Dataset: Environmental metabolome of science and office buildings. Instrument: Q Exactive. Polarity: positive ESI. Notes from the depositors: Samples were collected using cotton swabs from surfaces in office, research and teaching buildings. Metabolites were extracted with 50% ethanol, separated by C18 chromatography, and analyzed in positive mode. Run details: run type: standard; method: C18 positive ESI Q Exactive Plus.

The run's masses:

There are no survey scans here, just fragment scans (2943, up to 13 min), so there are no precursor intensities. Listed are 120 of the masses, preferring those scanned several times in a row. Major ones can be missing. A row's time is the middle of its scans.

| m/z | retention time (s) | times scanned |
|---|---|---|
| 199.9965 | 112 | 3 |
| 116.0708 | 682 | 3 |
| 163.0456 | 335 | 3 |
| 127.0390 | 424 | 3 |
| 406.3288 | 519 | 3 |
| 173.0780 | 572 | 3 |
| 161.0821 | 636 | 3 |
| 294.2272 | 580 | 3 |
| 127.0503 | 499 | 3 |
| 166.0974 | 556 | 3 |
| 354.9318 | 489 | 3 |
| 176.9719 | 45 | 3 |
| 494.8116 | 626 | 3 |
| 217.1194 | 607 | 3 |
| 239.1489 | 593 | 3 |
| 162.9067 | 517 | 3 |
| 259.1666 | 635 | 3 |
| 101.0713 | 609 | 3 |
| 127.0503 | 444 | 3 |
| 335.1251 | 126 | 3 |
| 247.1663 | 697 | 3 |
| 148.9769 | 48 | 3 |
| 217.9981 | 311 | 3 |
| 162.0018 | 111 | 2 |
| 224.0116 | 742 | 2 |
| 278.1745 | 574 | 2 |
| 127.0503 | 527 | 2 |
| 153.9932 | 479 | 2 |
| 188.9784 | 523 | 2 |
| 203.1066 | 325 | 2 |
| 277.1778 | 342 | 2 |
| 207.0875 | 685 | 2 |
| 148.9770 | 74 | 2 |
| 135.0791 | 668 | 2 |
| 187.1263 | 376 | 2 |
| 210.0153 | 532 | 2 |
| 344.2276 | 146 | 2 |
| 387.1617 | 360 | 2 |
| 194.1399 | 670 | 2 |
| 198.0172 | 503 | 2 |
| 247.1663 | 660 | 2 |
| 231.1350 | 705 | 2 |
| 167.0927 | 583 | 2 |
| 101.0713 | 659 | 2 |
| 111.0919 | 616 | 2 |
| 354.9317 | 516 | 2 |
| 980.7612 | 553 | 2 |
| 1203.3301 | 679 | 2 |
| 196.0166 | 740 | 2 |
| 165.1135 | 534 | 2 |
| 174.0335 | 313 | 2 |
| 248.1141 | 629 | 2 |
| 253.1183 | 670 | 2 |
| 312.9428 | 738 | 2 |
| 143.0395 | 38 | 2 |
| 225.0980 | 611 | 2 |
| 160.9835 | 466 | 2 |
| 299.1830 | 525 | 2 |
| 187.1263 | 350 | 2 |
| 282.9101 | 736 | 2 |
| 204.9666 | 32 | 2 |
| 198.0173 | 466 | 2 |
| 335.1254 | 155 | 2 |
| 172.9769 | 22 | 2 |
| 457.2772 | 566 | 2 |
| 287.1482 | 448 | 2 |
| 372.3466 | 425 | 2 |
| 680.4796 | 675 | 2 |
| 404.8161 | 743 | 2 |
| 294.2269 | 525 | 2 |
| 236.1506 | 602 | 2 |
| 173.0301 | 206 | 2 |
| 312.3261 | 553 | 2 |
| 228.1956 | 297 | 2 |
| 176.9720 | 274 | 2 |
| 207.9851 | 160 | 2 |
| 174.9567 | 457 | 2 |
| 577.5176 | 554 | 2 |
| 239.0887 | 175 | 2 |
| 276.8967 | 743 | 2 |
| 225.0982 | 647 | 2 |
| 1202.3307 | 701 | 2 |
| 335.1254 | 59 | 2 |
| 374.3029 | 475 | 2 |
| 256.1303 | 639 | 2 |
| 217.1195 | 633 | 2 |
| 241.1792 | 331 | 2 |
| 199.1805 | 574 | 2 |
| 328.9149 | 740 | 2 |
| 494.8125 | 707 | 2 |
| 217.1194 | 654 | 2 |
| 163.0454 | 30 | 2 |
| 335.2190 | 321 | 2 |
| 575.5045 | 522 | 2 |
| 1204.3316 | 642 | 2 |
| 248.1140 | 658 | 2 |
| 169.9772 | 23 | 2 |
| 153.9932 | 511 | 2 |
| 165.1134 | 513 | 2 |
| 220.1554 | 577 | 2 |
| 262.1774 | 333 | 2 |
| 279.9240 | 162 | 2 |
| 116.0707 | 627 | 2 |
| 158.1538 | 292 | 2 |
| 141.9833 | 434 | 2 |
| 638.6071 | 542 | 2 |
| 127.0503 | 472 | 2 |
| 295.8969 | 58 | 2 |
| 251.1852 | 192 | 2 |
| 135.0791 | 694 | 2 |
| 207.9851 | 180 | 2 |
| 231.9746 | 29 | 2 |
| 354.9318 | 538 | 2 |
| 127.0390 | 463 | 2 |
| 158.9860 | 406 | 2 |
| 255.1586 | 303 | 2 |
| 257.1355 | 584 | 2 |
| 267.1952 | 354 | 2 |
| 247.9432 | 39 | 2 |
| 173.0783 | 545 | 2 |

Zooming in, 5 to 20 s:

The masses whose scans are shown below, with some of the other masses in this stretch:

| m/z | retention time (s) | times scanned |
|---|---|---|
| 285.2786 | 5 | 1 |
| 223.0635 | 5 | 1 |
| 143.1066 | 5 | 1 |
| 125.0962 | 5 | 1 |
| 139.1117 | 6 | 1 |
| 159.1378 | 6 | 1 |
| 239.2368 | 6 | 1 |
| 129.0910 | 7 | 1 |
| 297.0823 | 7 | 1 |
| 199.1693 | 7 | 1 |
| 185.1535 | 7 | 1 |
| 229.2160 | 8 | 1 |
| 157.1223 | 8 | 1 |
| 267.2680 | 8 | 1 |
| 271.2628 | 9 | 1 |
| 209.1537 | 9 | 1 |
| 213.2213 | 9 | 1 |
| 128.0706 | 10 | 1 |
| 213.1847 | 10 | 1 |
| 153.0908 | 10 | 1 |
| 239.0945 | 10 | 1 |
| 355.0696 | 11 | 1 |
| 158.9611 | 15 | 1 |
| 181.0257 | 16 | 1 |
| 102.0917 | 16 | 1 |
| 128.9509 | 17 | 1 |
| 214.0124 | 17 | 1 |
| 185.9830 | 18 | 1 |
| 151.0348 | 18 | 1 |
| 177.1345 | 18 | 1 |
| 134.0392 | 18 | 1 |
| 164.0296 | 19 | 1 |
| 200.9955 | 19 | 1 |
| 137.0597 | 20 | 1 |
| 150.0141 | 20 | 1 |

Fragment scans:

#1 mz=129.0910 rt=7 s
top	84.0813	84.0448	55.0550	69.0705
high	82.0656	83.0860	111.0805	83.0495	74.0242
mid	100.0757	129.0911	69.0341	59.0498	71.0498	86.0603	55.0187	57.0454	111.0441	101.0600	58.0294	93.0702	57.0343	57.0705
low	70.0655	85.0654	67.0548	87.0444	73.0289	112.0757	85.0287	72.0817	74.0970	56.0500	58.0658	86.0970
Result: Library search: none. Formula: undetermined. Mass differences fit H2O to 111.0805, CH2O2 to 83.0860, C2H6O to 83.0495, C2H4O2 to 69.0705. Low-mass fragments fit 111.0805 C7H11O+, 101.0600 C5H9O2+, 100.0757 C5H10NO+, 87.0444 C4H7O2+, 86.0603 C4H8NO+, 85.0654 C5H9O+, 85.0287 C4H5O2+, 84.0813 C5H10N+, 84.0448 C4H6NO+, 83.0860 C6H11+, 83.0495 C5H7O+, 82.0656 C5H8N+, 73.0289 C3H5O2+, 71.0498 C4H7O+, 70.0655 C4H8N+, 69.0705 C5H9+, 69.0341 C4H5O+, 67.0548 C5H7+, 59.0498 C3H7O+, 58.0294 C2H4NO+, 57.0705 C4H9+, 57.0454 C2H5N2+, 55.0550 C4H7+.

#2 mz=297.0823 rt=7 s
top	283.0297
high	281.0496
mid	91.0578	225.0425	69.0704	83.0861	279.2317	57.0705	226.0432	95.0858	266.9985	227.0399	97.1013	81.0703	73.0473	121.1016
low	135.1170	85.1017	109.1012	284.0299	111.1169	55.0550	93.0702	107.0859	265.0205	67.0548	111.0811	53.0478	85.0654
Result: Reads as metal adduct ion.

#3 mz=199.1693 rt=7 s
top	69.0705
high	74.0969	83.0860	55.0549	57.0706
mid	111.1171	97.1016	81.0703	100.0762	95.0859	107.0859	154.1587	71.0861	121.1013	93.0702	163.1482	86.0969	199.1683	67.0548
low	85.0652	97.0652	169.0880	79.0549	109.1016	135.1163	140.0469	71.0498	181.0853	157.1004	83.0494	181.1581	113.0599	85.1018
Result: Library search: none. Formula: undetermined. Mass differences fit 2 H2O to 163.1482. Low-mass fragments fit 154.1587 C10H20N+, 111.1171 C8H15+, 109.1016 C8H13+, 97.1016 C7H13+, 97.0652 C6H9O+, 95.0859 C7H11+, 85.0652 C5H9O+, 83.0860 C6H11+, 81.0703 C6H9+, 71.0861 C5H11+, 71.0498 C4H7O+, 69.0705 C5H9+, 67.0548 C5H7+, 57.0706 C4H9+, 55.0549 C4H7+.

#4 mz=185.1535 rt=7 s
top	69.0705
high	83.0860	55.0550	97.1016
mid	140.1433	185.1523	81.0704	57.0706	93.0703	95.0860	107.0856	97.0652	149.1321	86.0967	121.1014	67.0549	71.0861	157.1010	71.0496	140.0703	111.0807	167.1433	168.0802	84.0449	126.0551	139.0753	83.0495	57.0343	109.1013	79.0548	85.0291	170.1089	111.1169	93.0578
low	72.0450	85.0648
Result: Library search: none. Formula: undetermined. Mass differences fit H2O to 167.1433, 2 H2O to 149.1321. Low-mass fragments fit 167.1433 C11H19O+, 140.1433 C9H18N+, 111.1169 C8H15+, 111.0807 C7H11O+, 109.1013 C8H13+, 97.1016 C7H13+, 97.0652 C6H9O+, 95.0860 C7H11+, 85.0648 C5H9O+, 85.0291 C4H5O2+, 83.0860 C6H11+, 83.0495 C5H7O+, 81.0704 C6H9+, 71.0861 C5H11+, 71.0496 C4H7O+, 69.0705 C5H9+, 67.0549 C5H7+, 57.0706 C4H9+.

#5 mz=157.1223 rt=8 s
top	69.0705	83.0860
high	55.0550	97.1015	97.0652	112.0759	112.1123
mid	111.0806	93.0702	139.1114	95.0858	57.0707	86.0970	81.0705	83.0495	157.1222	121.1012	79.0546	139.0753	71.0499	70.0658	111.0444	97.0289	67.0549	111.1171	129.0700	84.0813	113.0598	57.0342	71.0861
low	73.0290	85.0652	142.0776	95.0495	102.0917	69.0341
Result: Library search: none. Formula: undetermined. Mass differences fit H2O to 139.1114, 2 H2O to 121.1012, C2H6O to 111.0806, C2H4O2 to 97.1015. Low-mass fragments fit 113.0598 C6H9O2+, 112.1123 C7H14N+, 112.0759 C6H10NO+, 111.1171 C8H15+, 111.0806 C7H11O+, 102.0917 C5H12NO+, 97.1015 C7H13+, 97.0652 C6H9O+, 95.0858 C7H11+, 86.0970 C5H12N+, 85.0652 C5H9O+, 84.0813 C5H10N+, 83.0860 C6H11+, 83.0495 C5H7O+, 81.0705 C6H9+, 73.0290 C3H5O2+, 71.0861 C5H11+, 71.0499 C4H7O+, 69.0705 C5H9+, 69.0341 C4H5O+, 67.0549 C5H7+, 57.0342 C3H5O+, 55.0550 C4H7+.

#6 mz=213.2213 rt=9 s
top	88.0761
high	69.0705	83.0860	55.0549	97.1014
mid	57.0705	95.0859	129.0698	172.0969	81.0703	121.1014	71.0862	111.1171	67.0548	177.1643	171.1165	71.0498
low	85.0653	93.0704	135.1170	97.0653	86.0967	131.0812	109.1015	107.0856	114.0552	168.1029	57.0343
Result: C14H29O+; most likely C14H28O as [M+H]+. No structure assigned. Likely class: Fatty Acyls.
Assigned peaks: 55.0549: C4H7+; 57.0343: C3H5O+; 57.0705: C4H9+; 67.0548: C5H7+; 69.0705: C5H9+; 71.0498: C4H7O+; 71.0862: C5H11+; 81.0703: C6H9+; 83.0860: C6H11+; 85.0653: C5H9O+; 95.0859: C7H11+; 97.1014: C7H13+; 109.1015: C8H13+; 111.1171: C8H15+

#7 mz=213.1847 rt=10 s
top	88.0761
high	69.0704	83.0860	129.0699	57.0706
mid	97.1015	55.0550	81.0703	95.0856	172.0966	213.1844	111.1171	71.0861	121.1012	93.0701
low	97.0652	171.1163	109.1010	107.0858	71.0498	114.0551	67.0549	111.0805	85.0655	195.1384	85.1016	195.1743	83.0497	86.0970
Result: Composition C13H25O2+; not identified further.
Assigned peaks: 55.0550: C4H7+; 57.0706: C4H9+; 67.0549: C5H7+; 69.0704: C5H9+; 71.0498: C4H7O+; 71.0861: C5H11+; 81.0703: C6H9+; 83.0497: C5H7O+; 83.0860: C6H11+; 85.0655: C5H9O+; 85.1016: C6H13+; 93.0701: C7H9+; 95.0856: C7H11+; 97.0652: C6H9O+; 97.1015: C7H13+; 107.0858: C8H11+; 109.1010: C8H13+; 111.0805: C7H11O+; 111.1171: C8H15+; 195.1743: C13H23O+; 213.1844: C13H25O2+ precursor

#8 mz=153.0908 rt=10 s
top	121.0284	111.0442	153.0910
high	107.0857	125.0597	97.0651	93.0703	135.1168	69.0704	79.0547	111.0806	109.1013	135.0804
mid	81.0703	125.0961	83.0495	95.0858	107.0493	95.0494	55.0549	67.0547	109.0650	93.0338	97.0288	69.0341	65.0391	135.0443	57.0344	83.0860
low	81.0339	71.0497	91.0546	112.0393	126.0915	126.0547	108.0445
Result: Composition C9H13O2+; not identified further.
Assigned peaks: 55.0549: C4H7+; 57.0344: C3H5O+; 65.0391: C5H5+; 67.0547: C5H7+; 69.0341: C4H5O+; 69.0704: C5H9+; 71.0497: C4H7O+; 79.0547: C6H7+; 81.0339: C5H5O+; 81.0703: C6H9+; 83.0495: C5H7O+; 83.0860: C6H11+; 91.0546: C7H7+; 93.0338: C6H5O+; 93.0703: C7H9+; 95.0494: C6H7O+; 95.0858: C7H11+; 97.0288: C5H5O2+; 97.0651: C6H9O+; 107.0493: C7H7O+; 107.0857: C8H11+; 109.0650: C7H9O+; 109.1013: C8H13+; 111.0442: C6H7O2+; 111.0806: C7H11O+; 125.0597: C7H9O2+; 125.0961: C8H13O+; 135.0804: C9H11O+; 153.0910: C9H13O2+ precursor

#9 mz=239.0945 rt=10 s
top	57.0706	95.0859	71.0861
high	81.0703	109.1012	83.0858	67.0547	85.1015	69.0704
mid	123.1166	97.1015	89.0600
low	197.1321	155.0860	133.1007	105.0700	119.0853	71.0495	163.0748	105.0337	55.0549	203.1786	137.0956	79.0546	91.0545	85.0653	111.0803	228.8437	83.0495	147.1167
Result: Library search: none. Candidate ion formulas, none certain: C9H19O5S+ 0.45. Low-mass fragments fit 133.1007 C10H13+, 123.1166 C9H15+, 119.0853 C9H11+, 109.1012 C8H13+, 105.0700 C8H9+, 97.1015 C7H13+, 95.0859 C7H11+, 91.0545 C7H7+, 89.0600 C4H9O2+, 85.1015 C6H13+, 85.0653 C5H9O+, 83.0858 C6H11+, 81.0703 C6H9+, 79.0546 C6H7+, 71.0861 C5H11+, 71.0495 C4H7O+, 69.0704 C5H9+, 67.0547 C5H7+, 57.0706 C4H9+, 55.0549 C4H7+.

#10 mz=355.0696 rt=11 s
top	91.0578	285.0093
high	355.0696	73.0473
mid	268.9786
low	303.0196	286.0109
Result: Reads as siloxane background ion.

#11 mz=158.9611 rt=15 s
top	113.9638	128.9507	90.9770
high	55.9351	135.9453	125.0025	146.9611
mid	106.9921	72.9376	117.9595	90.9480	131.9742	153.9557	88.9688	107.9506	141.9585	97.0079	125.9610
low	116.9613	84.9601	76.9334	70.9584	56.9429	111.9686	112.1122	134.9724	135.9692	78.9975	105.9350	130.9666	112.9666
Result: Reads as inorganic or metal-containing ion.

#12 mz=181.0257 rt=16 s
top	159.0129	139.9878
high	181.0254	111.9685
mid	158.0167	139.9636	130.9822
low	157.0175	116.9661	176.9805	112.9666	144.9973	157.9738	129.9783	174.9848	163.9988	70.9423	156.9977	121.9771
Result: Reads as inorganic or metal-containing ion.

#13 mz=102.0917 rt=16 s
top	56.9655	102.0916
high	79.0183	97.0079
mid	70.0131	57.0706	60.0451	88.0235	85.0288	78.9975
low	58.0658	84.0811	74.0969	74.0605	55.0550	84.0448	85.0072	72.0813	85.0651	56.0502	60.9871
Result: Composition C5H12NO+; not identified further. Much of the strong signal is not assigned to this ion.

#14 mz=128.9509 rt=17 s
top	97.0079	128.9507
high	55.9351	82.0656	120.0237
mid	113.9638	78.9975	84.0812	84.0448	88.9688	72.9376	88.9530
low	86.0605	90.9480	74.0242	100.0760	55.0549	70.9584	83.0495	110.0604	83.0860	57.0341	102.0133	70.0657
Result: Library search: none. Formula: undetermined.

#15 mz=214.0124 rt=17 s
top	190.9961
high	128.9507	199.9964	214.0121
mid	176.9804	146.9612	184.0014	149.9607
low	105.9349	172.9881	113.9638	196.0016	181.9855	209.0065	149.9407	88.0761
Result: Reads as inorganic or metal-containing ion.

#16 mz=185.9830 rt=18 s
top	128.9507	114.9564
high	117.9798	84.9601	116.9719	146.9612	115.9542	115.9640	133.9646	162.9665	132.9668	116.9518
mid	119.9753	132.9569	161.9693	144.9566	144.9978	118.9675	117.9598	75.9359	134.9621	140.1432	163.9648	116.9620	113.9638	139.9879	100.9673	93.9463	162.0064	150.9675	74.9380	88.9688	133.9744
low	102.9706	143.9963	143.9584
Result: Reads as inorganic or metal-containing ion.

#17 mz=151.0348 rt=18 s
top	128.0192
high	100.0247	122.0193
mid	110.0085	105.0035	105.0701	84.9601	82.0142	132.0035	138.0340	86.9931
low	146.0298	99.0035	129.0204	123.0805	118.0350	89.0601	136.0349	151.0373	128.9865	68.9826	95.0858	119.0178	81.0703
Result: Reads as magnesium adduct ion (MgC5H7N2O2+).

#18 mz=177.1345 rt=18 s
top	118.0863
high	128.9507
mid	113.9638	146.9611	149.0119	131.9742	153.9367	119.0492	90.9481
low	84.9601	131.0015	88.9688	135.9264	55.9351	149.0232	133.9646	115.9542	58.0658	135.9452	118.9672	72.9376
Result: Best ion formula, uncertain: C6H17N4O2+. Another ion of the same compound would help confirm this. Much of the strong signal is not assigned to this ion.

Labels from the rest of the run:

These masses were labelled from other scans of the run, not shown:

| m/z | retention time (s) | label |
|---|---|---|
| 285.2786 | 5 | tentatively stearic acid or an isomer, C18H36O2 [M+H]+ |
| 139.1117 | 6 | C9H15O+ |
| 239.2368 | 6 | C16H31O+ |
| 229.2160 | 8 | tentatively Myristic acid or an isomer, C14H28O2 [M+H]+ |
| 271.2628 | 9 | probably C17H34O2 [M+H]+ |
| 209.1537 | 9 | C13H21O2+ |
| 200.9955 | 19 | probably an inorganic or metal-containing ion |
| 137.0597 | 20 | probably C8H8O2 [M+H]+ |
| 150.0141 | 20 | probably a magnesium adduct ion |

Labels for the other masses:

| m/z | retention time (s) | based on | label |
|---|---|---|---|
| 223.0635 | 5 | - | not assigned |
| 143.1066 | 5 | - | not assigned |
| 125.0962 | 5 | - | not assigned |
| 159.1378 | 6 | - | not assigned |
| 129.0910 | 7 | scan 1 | not assigned |
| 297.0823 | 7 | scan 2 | probably a metal adduct ion |
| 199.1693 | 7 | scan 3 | not assigned |
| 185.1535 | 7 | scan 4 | not assigned |
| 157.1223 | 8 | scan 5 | not assigned |
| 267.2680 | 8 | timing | probably [M+H-H2O]+ of the molecule that gives 285.2786 (tentatively stearic acid or an isomer) |
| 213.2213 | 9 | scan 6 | probably C14H28O [M+H]+ |
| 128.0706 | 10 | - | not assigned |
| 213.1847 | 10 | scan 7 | C13H25O2+ |
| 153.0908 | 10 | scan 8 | C9H13O2+ |
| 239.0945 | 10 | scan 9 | not assigned |
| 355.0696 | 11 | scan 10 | probably a siloxane background ion |
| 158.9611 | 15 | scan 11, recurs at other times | probably an inorganic or metal-containing ion (perhaps background, or a peak's tail) |
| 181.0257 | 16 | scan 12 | probably an inorganic or metal-containing ion |
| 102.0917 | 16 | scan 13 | probably C5H12NO+ (the spectrum may be mixed) |
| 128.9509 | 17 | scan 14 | not assigned |
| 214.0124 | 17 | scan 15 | probably an inorganic or metal-containing ion |
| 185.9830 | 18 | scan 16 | probably an inorganic or metal-containing ion |
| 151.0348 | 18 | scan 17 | probably a magnesium adduct ion |
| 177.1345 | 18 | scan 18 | tentatively C6H17N4O2+ (the spectrum may be mixed) |
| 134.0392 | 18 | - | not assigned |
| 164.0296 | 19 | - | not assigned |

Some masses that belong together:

- At 5 s, 2 masses probably come from one molecule, tentatively stearic acid or an isomer (C18H36O2): 285.2786 [M+H]+ and 267.2680 [M+H-H2O]+.